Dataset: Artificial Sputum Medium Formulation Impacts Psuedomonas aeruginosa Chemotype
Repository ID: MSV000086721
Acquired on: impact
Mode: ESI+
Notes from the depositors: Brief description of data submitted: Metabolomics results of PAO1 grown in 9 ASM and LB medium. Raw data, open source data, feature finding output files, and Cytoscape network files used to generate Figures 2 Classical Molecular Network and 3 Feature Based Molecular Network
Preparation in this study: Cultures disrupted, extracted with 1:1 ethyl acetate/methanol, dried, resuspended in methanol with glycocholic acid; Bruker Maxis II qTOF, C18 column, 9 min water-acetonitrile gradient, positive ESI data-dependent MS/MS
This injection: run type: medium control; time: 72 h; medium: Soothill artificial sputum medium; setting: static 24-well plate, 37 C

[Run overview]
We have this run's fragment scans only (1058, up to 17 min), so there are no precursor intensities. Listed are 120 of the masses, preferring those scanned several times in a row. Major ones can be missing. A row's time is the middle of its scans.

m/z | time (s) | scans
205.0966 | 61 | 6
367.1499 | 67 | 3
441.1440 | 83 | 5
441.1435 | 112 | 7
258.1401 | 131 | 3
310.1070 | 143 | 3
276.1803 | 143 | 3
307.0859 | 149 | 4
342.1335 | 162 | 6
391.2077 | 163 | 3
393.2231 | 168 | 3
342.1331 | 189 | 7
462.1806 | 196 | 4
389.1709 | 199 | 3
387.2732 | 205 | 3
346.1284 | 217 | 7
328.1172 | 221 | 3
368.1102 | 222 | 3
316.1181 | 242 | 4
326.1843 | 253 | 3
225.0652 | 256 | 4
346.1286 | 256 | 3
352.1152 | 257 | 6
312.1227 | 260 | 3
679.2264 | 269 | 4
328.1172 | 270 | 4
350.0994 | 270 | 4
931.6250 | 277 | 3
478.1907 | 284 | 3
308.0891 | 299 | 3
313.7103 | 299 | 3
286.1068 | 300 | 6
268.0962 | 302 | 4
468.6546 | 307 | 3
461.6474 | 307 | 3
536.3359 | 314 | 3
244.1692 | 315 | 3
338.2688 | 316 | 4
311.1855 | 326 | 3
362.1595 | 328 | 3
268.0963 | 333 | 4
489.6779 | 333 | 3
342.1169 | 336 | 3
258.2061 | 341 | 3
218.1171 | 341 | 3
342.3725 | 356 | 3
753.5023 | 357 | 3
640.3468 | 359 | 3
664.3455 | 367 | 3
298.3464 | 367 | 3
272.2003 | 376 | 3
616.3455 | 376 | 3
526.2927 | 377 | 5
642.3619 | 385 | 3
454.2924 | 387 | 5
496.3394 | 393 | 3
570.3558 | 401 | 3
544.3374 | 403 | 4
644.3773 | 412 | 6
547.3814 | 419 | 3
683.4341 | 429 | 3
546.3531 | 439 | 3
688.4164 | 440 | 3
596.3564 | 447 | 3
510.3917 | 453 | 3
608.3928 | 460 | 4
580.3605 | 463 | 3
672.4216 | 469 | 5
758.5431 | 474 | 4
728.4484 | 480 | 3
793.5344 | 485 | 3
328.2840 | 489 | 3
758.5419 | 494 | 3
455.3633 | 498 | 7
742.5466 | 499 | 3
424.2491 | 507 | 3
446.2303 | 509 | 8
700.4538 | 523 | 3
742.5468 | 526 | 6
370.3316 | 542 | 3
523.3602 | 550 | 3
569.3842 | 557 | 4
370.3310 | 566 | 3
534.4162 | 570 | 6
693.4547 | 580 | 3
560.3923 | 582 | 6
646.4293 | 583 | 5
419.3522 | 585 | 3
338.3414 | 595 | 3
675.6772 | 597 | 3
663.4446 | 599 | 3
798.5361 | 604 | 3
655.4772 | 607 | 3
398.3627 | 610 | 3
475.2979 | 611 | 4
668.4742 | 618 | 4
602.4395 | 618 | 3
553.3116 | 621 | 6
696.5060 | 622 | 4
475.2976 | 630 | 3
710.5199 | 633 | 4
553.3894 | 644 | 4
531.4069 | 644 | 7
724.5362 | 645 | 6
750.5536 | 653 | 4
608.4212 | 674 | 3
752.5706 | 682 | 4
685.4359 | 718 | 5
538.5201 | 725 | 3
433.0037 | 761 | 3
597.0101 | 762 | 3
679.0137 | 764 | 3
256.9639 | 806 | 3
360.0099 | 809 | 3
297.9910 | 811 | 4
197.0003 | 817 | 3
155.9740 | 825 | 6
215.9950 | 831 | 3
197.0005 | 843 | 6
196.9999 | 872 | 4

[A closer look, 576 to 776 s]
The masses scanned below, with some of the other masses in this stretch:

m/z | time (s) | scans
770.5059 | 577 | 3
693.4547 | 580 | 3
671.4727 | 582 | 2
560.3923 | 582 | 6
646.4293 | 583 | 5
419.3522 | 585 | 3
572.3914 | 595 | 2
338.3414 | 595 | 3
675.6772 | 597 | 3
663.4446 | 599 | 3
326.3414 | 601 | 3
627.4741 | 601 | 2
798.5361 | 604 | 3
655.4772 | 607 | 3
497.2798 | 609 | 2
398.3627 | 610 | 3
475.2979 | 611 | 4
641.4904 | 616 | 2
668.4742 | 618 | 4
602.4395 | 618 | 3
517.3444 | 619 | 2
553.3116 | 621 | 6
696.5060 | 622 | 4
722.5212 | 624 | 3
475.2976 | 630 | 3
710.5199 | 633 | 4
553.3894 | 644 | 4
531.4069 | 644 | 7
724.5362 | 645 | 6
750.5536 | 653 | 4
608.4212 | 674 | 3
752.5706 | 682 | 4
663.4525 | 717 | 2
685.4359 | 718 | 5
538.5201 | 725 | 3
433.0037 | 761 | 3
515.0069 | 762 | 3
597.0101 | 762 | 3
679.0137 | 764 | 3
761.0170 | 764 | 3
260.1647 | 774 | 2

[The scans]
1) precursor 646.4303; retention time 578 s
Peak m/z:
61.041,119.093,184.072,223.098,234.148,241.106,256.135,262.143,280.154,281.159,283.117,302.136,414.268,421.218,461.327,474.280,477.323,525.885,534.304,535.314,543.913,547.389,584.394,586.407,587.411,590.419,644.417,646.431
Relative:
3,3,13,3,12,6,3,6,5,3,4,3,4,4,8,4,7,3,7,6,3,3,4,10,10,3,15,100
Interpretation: No confident match or formula.

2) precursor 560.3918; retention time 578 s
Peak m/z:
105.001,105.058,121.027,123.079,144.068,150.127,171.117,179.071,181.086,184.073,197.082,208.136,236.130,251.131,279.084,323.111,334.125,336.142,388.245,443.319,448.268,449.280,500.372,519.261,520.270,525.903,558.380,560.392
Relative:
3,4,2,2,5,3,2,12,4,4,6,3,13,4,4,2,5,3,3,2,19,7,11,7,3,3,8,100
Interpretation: Best ion formula, uncertain: C33H54NO6+. A better scan would help confirm this.

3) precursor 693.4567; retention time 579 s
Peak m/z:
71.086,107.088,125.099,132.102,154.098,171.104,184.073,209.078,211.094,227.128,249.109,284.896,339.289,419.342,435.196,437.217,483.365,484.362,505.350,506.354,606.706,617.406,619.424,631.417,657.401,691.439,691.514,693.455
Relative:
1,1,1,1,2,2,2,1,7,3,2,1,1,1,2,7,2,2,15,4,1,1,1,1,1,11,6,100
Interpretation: Best ion formula, uncertain: C37H66NaO10+.
Peak formulas, by exact mass:
  71.086: C5H11+
  209.078: C9H14NaO4+
  211.094: C9H16NaO4+
  227.128: C12H19O4+
  249.109: C12H18NaO4+
  339.289: C21H39O3+
  437.217: C21H34NaO8+
  483.365: C26H52NaO6+
  693.455: C37H66NaO10+ (precursor)

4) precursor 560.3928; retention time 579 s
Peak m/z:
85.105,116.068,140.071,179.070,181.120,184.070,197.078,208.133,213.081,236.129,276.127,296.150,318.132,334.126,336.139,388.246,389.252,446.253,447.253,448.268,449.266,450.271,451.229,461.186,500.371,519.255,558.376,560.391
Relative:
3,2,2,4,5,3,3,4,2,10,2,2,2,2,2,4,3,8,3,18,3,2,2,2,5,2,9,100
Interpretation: Mass differences fit C2H4O2 to 500.371. Small ions: 140.071 C7H10NO2+.

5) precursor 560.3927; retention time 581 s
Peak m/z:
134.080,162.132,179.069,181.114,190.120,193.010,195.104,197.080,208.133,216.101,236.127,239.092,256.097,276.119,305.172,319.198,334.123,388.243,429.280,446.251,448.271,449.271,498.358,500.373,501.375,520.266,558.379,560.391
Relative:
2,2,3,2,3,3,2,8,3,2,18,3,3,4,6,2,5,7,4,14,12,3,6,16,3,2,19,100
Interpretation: C31H55NNaO6+; most likely C31H55NO6 as [M+Na]+. No structure assigned. A better scan would help confirm this.
Peak formulas, by exact mass:
  179.069: C8H12NaO3+
  190.120: C10H17NNaO+
  193.010: C7H6NaO5+
  195.104: C14H13N+•
  197.080: C10H13O4+
  208.133: C12H18NO2+
  216.101: C13H14NO2+
  236.127: C11H19NNaO3+
  239.092: C12H15O5+
  276.119: C13H19NNaO4+
  305.172: C16H26NaO4+
  446.251: C23H37NNaO6+
  560.391: C31H55NNaO6+ (precursor)

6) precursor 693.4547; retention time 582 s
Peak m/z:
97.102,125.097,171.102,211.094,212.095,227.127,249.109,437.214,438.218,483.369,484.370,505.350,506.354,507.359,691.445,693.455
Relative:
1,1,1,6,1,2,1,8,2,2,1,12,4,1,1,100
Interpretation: Best ion formula, uncertain: C37H66NaO10+.
Peak formulas, by exact mass:
  97.102: C7H13+
  125.097: C8H13O+
  171.102: C9H15O3+
  211.094: C9H16NaO4+
  227.127: C12H19O4+
  249.109: C12H18NaO4+
  437.214: C21H34NaO8+
  483.369: C28H51O6+
  505.350: C28H50NaO6+
  693.455: C37H66NaO10+ (precursor)

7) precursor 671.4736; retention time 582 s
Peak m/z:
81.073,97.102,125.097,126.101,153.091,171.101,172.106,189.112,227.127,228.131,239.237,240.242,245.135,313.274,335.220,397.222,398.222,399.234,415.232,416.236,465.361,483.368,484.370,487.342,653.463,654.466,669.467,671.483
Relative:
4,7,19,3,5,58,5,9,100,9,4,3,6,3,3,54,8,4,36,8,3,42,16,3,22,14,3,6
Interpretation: Best ion formula, uncertain: C37H67O10+.
Peak formulas, by exact mass:
  97.102: C7H13+
  125.097: C8H13O+
  153.091: C9H13O2+
  171.101: C9H15O3+
  189.112: C9H17O4+
  227.127: C12H19O4+
  397.222: C21H33O7+
  415.232: C21H35O8+
  483.368: C28H51O6+
  653.463: C37H65O9+ loss of H2O

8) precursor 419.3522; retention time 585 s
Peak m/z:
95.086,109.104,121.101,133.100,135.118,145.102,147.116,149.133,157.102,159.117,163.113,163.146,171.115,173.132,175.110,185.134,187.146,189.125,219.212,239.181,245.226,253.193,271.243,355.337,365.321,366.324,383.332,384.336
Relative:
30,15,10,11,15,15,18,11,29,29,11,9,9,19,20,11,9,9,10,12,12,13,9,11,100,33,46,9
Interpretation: C27H47O3+; most likely C27H46O3 as [M+H]+. No structure assigned.
Peak formulas, by exact mass:
  95.086: C7H11+
  121.101: C9H13+
  133.100: C10H13+
  135.118: C10H15+
  145.102: C11H13+
  147.116: C11H15+
  149.133: C11H17+
  157.102: C12H13+
  159.117: C12H15+
  173.132: C13H17+
  245.226: C18H29+
  271.243: C20H31+
  355.337: C26H43+ loss of CH2O2 + H2O
  365.321: C27H41+ loss of 3 H2O
  383.332: C27H43O+ loss of 2 H2O

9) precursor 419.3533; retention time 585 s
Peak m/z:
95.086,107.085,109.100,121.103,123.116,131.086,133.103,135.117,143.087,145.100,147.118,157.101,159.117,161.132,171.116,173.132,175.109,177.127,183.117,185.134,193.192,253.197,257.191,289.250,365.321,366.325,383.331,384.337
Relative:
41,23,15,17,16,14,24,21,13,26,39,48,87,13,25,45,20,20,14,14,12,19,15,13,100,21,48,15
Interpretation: C27H47O3+; most likely C27H46O3 as [M+H]+. No structure assigned. Class: Steroids and steroid derivatives.
Peak formulas, by exact mass:
  95.086: C7H11+
  107.085: C8H11+
  109.100: C8H13+
  131.086: C10H11+
  135.117: C10H15+
  145.100: C11H13+
  147.118: C11H15+
  157.101: C12H13+
  159.117: C12H15+
  161.132: C12H17+
  171.116: C13H15+
  173.132: C13H17+
  177.127: C12H17O+
  183.117: C14H15+
  365.321: C27H41+ loss of 3 H2O
  383.331: C27H43O+ loss of 2 H2O

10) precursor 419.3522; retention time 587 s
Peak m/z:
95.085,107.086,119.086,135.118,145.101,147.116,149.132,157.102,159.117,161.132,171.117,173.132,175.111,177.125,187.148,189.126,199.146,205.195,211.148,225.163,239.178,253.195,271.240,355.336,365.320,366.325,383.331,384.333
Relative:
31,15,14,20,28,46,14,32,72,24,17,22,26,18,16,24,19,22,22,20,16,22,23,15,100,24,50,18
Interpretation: C27H47O3+; most likely C27H46O3 as [M+H]+. No structure assigned.
Peak formulas, by exact mass:
  95.085: C7H11+
  107.086: C8H11+
  119.086: C9H11+
  135.118: C10H15+
  145.101: C11H13+
  147.116: C11H15+
  149.132: C11H17+
  157.102: C12H13+
  159.117: C12H15+
  161.132: C12H17+
  171.117: C13H15+
  173.132: C13H17+
  187.148: C14H19+
  189.126: C13H17O+
  205.195: C15H25+
  211.148: C16H19+
  225.163: C17H21+
  355.336: C26H43+ loss of CH2O2 + H2O
  365.320: C27H41+ loss of 3 H2O
  383.331: C27H43O+ loss of 2 H2O

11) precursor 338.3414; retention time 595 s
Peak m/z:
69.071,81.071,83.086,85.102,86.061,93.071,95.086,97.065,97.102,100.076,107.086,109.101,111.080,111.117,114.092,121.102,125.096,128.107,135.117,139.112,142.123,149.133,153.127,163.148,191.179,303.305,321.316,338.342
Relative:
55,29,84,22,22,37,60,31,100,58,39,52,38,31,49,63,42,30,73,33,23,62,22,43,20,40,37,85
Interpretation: Composition C22H44NO+; not identified further. Class: Fatty Acyls.
Peak formulas, by exact mass:
  83.086: C6H11+
  85.102: C6H13+
  86.061: C4H8NO+
  93.071: C7H9+
  95.086: C7H11+
  97.065: C6H9O+
  97.102: C7H13+
  100.076: C5H10NO+
  107.086: C8H11+
  109.101: C8H13+
  111.080: C7H11O+
  111.117: C8H15+
  114.092: C6H12NO+
  121.102: C9H13+
  125.096: C8H13O+
  128.107: C7H14NO+
  135.117: C10H15+
  139.112: C9H15O+
  142.123: C8H16NO+
  149.133: C11H17+
  153.127: C10H17O+
  163.148: C12H19+
  303.305: C22H39+ loss of H2O + NH3
  321.316: C22H41O+ loss of NH3
  338.342: C22H44NO+ (precursor)

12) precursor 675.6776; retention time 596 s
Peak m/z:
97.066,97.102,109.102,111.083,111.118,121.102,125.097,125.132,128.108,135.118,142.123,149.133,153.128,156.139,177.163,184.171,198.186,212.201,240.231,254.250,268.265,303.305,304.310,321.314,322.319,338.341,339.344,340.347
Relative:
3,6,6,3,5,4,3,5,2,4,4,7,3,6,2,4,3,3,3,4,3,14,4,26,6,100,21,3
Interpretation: Composition C44H87N2O2+; not identified further. Class: Fatty Acyls.
Peak formulas, by exact mass:
  109.102: C8H13+
  111.118: C8H15+
  125.132: C9H17+
  149.133: C11H17+
  156.139: C9H18NO+
  303.305: C22H39+
  321.314: C22H41O+
  338.341: C22H44NO+

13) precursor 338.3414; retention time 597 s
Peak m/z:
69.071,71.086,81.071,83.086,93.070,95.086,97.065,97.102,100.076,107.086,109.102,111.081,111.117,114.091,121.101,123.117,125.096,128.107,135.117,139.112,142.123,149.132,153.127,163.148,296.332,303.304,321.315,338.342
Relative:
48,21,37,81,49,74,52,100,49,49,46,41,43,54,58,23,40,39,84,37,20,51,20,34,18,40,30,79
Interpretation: Composition C22H44NO+; not identified further. Class: Fatty Acyls.
Peak formulas, by exact mass:
  69.071: C5H9+
  71.086: C5H11+
  81.071: C6H9+
  83.086: C6H11+
  93.070: C7H9+
  95.086: C7H11+
  97.065: C6H9O+
  97.102: C7H13+
  100.076: C5H10NO+
  107.086: C8H11+
  109.102: C8H13+
  111.081: C7H11O+
  111.117: C8H15+
  114.091: C6H12NO+
  121.101: C9H13+
  123.117: C9H15+
  125.096: C8H13O+
  128.107: C7H14NO+
  135.117: C10H15+
  139.112: C9H15O+
  142.123: C8H16NO+
  149.132: C11H17+
  153.127: C10H17O+
  163.148: C12H19+
  296.332: C20H42N+ loss of C2H2O
  303.304: C22H39+ loss of H2O + NH3
  321.315: C22H41O+ loss of NH3
  338.342: C22H44NO+ (precursor)

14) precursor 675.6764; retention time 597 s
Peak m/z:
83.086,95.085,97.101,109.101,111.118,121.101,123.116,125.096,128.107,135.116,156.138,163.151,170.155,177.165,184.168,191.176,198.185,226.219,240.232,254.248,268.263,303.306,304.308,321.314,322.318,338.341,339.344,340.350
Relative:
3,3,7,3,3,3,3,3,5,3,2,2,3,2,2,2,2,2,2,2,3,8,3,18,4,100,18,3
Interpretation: Composition C44H87N2O2+; not identified further.
Peak formulas, by exact mass:
  97.101: C7H13+
  128.107: C7H14NO+
  321.314: C22H41O+
  338.341: C22H44NO+

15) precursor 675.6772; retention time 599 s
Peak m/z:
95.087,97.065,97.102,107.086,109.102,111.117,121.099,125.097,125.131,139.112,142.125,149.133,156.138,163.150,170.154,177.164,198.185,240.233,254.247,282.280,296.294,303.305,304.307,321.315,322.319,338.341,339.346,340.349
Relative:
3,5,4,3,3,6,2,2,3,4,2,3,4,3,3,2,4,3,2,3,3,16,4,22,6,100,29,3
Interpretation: Composition C44H87N2O2+; not identified further.
Peak formulas, by exact mass:
  97.065: C6H9O+
  111.117: C8H15+
  139.112: C9H15O+
  198.185: C12H24NO+
  303.305: C22H39+
  321.315: C22H41O+
  338.341: C22H44NO+

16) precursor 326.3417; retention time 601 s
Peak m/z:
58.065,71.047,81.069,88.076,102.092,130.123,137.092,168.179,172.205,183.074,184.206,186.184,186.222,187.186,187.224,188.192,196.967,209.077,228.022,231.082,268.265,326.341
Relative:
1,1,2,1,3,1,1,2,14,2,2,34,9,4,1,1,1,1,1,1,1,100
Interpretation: C21H44NO+; most likely C21H43NO as [M+H]+. No structure assigned. Class: Fatty Acyls.
Peak formulas, by exact mass:
  102.092: C5H12NO+
  172.205: C11H26N+
  184.206: C12H26N+
  186.184: C11H24NO+
  186.222: C12H28N+
  326.341: C21H44NO+ (precursor)
Chance of each structure for C21H43NO [M+H]+:
  N-decyl-N-methyldecanamide, CCCCCCCCCCN(C)C(=O)CCCCCCCCC, p=0.49
  N-decylundecanamide, CCCCCCCCCCNC(=O)CCCCCCCCCC, p=0.19
  something else, p=0.32

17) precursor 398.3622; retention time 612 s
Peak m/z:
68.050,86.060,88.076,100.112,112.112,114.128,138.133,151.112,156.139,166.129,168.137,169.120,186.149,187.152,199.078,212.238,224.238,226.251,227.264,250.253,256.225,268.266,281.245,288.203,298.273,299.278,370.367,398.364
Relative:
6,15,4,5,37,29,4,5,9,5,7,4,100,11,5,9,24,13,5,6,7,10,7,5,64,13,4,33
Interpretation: Composition C24H48NO3+; not identified further.
Peak formulas, by exact mass:
  68.050: C4H6N+
  86.060: C4H8NO+
  100.112: C6H14N+
  112.112: C7H14N+
  114.128: C7H16N+
  151.112: C10H15O+
  156.139: C9H18NO+
  186.149: C10H20NO2+
  212.238: C14H30N+
  224.238: C15H30N+
  250.253: C17H32N+
  298.273: C18H36NO2+
  370.367: C23H48NO2+ loss of CO
  398.364: C24H48NO3+ (precursor)

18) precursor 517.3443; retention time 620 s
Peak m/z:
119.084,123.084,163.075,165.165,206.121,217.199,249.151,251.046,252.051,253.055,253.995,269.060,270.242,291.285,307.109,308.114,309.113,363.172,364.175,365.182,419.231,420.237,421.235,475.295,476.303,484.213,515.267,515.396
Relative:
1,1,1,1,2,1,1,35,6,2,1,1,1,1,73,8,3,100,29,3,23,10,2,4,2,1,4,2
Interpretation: C31H50O4P+; most likely C31H49O4P as [M+H]+. No structure assigned. Class: Organic phosphoric acids and derivatives.
Peak formulas, by exact mass:
  251.046: C12H12O4P+
  307.109: C16H20O4P+
  363.172: C20H28O4P+
  475.295: C28H44O4P+ loss of C3H6
Chance of each structure for C31H49O4P [M+H]+:
  CC(C)OP(=O)(Oc1ccc(C(C)(C)C)cc1C(C)(C)C)Oc1ccc(C(C)(C)C)cc1C(C)(C)C (in silico), p=0.14
  CCCOP(=O)(Oc1ccc(C(C)(C)C)cc1C(C)(C)C)Oc1ccc(C(C)(C)C)cc1C(C)(C)C (in silico), p=0.06
  something else, p=0.80

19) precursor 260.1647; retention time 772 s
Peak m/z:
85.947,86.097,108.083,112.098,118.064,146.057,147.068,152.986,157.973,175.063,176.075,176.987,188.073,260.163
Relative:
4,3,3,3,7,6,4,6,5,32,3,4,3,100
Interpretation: C16H22NO2+; most likely C16H21NO2 as [M+H]+. No structure assigned. Class: Quinolines and derivatives.
Peak formulas, by exact mass:
  86.097: C5H12N+
  118.064: C8H8N+
  147.068: C9H9NO+•
  175.063: C10H9NO2+•
  260.163: C16H22NO2+ (precursor)
Chance of each structure for C16H21NO2 [M+H]+:
  2-heptyl-3-hydroxy-4(1H)-Quinolone, CCCCCCCc1nc2ccccc2c(O)c1O, p=0.44
  something else, p=0.56

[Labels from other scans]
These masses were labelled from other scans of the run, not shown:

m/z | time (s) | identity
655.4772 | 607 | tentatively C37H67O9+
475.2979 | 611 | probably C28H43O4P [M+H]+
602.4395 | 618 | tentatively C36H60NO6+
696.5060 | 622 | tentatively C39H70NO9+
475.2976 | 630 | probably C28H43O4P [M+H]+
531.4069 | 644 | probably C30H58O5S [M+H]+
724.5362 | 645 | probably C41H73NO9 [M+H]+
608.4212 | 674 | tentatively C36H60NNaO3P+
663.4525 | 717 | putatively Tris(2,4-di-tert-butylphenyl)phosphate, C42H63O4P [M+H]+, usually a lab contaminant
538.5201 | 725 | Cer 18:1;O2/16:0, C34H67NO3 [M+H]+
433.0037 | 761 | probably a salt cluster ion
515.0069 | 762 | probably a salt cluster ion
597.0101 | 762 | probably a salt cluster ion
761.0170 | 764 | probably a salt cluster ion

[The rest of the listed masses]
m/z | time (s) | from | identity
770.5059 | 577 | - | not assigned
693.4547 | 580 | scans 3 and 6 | tentatively C37H66NaO10+
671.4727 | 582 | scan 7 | tentatively C37H67O10+
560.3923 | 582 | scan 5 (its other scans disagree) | probably C31H55NO6 [M+Na]+
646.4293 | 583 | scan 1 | not assigned
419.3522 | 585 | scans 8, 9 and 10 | probably C27H46O3 [M+H]+
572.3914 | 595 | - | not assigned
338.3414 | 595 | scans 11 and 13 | C22H44NO+
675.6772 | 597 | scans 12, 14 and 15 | C44H87N2O2+
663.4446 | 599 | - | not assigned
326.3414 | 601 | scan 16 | probably C21H43NO [M+H]+
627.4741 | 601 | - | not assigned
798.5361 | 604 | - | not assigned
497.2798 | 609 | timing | probably [M+Na]+ of the molecule that gives 475.2979 (C28H43O4P)
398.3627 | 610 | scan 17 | C24H48NO3+
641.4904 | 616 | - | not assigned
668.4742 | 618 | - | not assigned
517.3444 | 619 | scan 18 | probably C31H49O4P [M+H]+
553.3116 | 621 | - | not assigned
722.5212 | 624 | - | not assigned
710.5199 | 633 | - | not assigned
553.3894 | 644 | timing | probably [M+Na]+ of the molecule that gives 531.4069 (C30H58O5S)
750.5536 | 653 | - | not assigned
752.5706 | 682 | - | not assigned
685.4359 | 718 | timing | probably [M+Na]+ of the molecule that gives 663.4525 (putatively Tris(2,4-di-tert-butylphenyl)phosphate), usually a lab contaminant
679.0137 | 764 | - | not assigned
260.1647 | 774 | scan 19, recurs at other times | probably C16H21NO2 [M+H]+ (perhaps background, or a peak's tail)

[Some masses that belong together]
- At 611 s, 2 masses probably come from one molecule, C28H43O4P: 475.2979 [M+H]+ and 497.2798 [M+Na]+.
- At 644 s, 2 masses probably come from one molecule, C30H58O5S: 531.4069 [M+H]+ and 553.3894 [M+Na]+.
- At 717 s, 2 masses probably come from one molecule, putatively Tris(2,4-di-tert-butylphenyl)phosphate (C42H63O4P), usually a lab contaminant: 663.4525 [M+H]+ and 685.4359 [M+Na]+.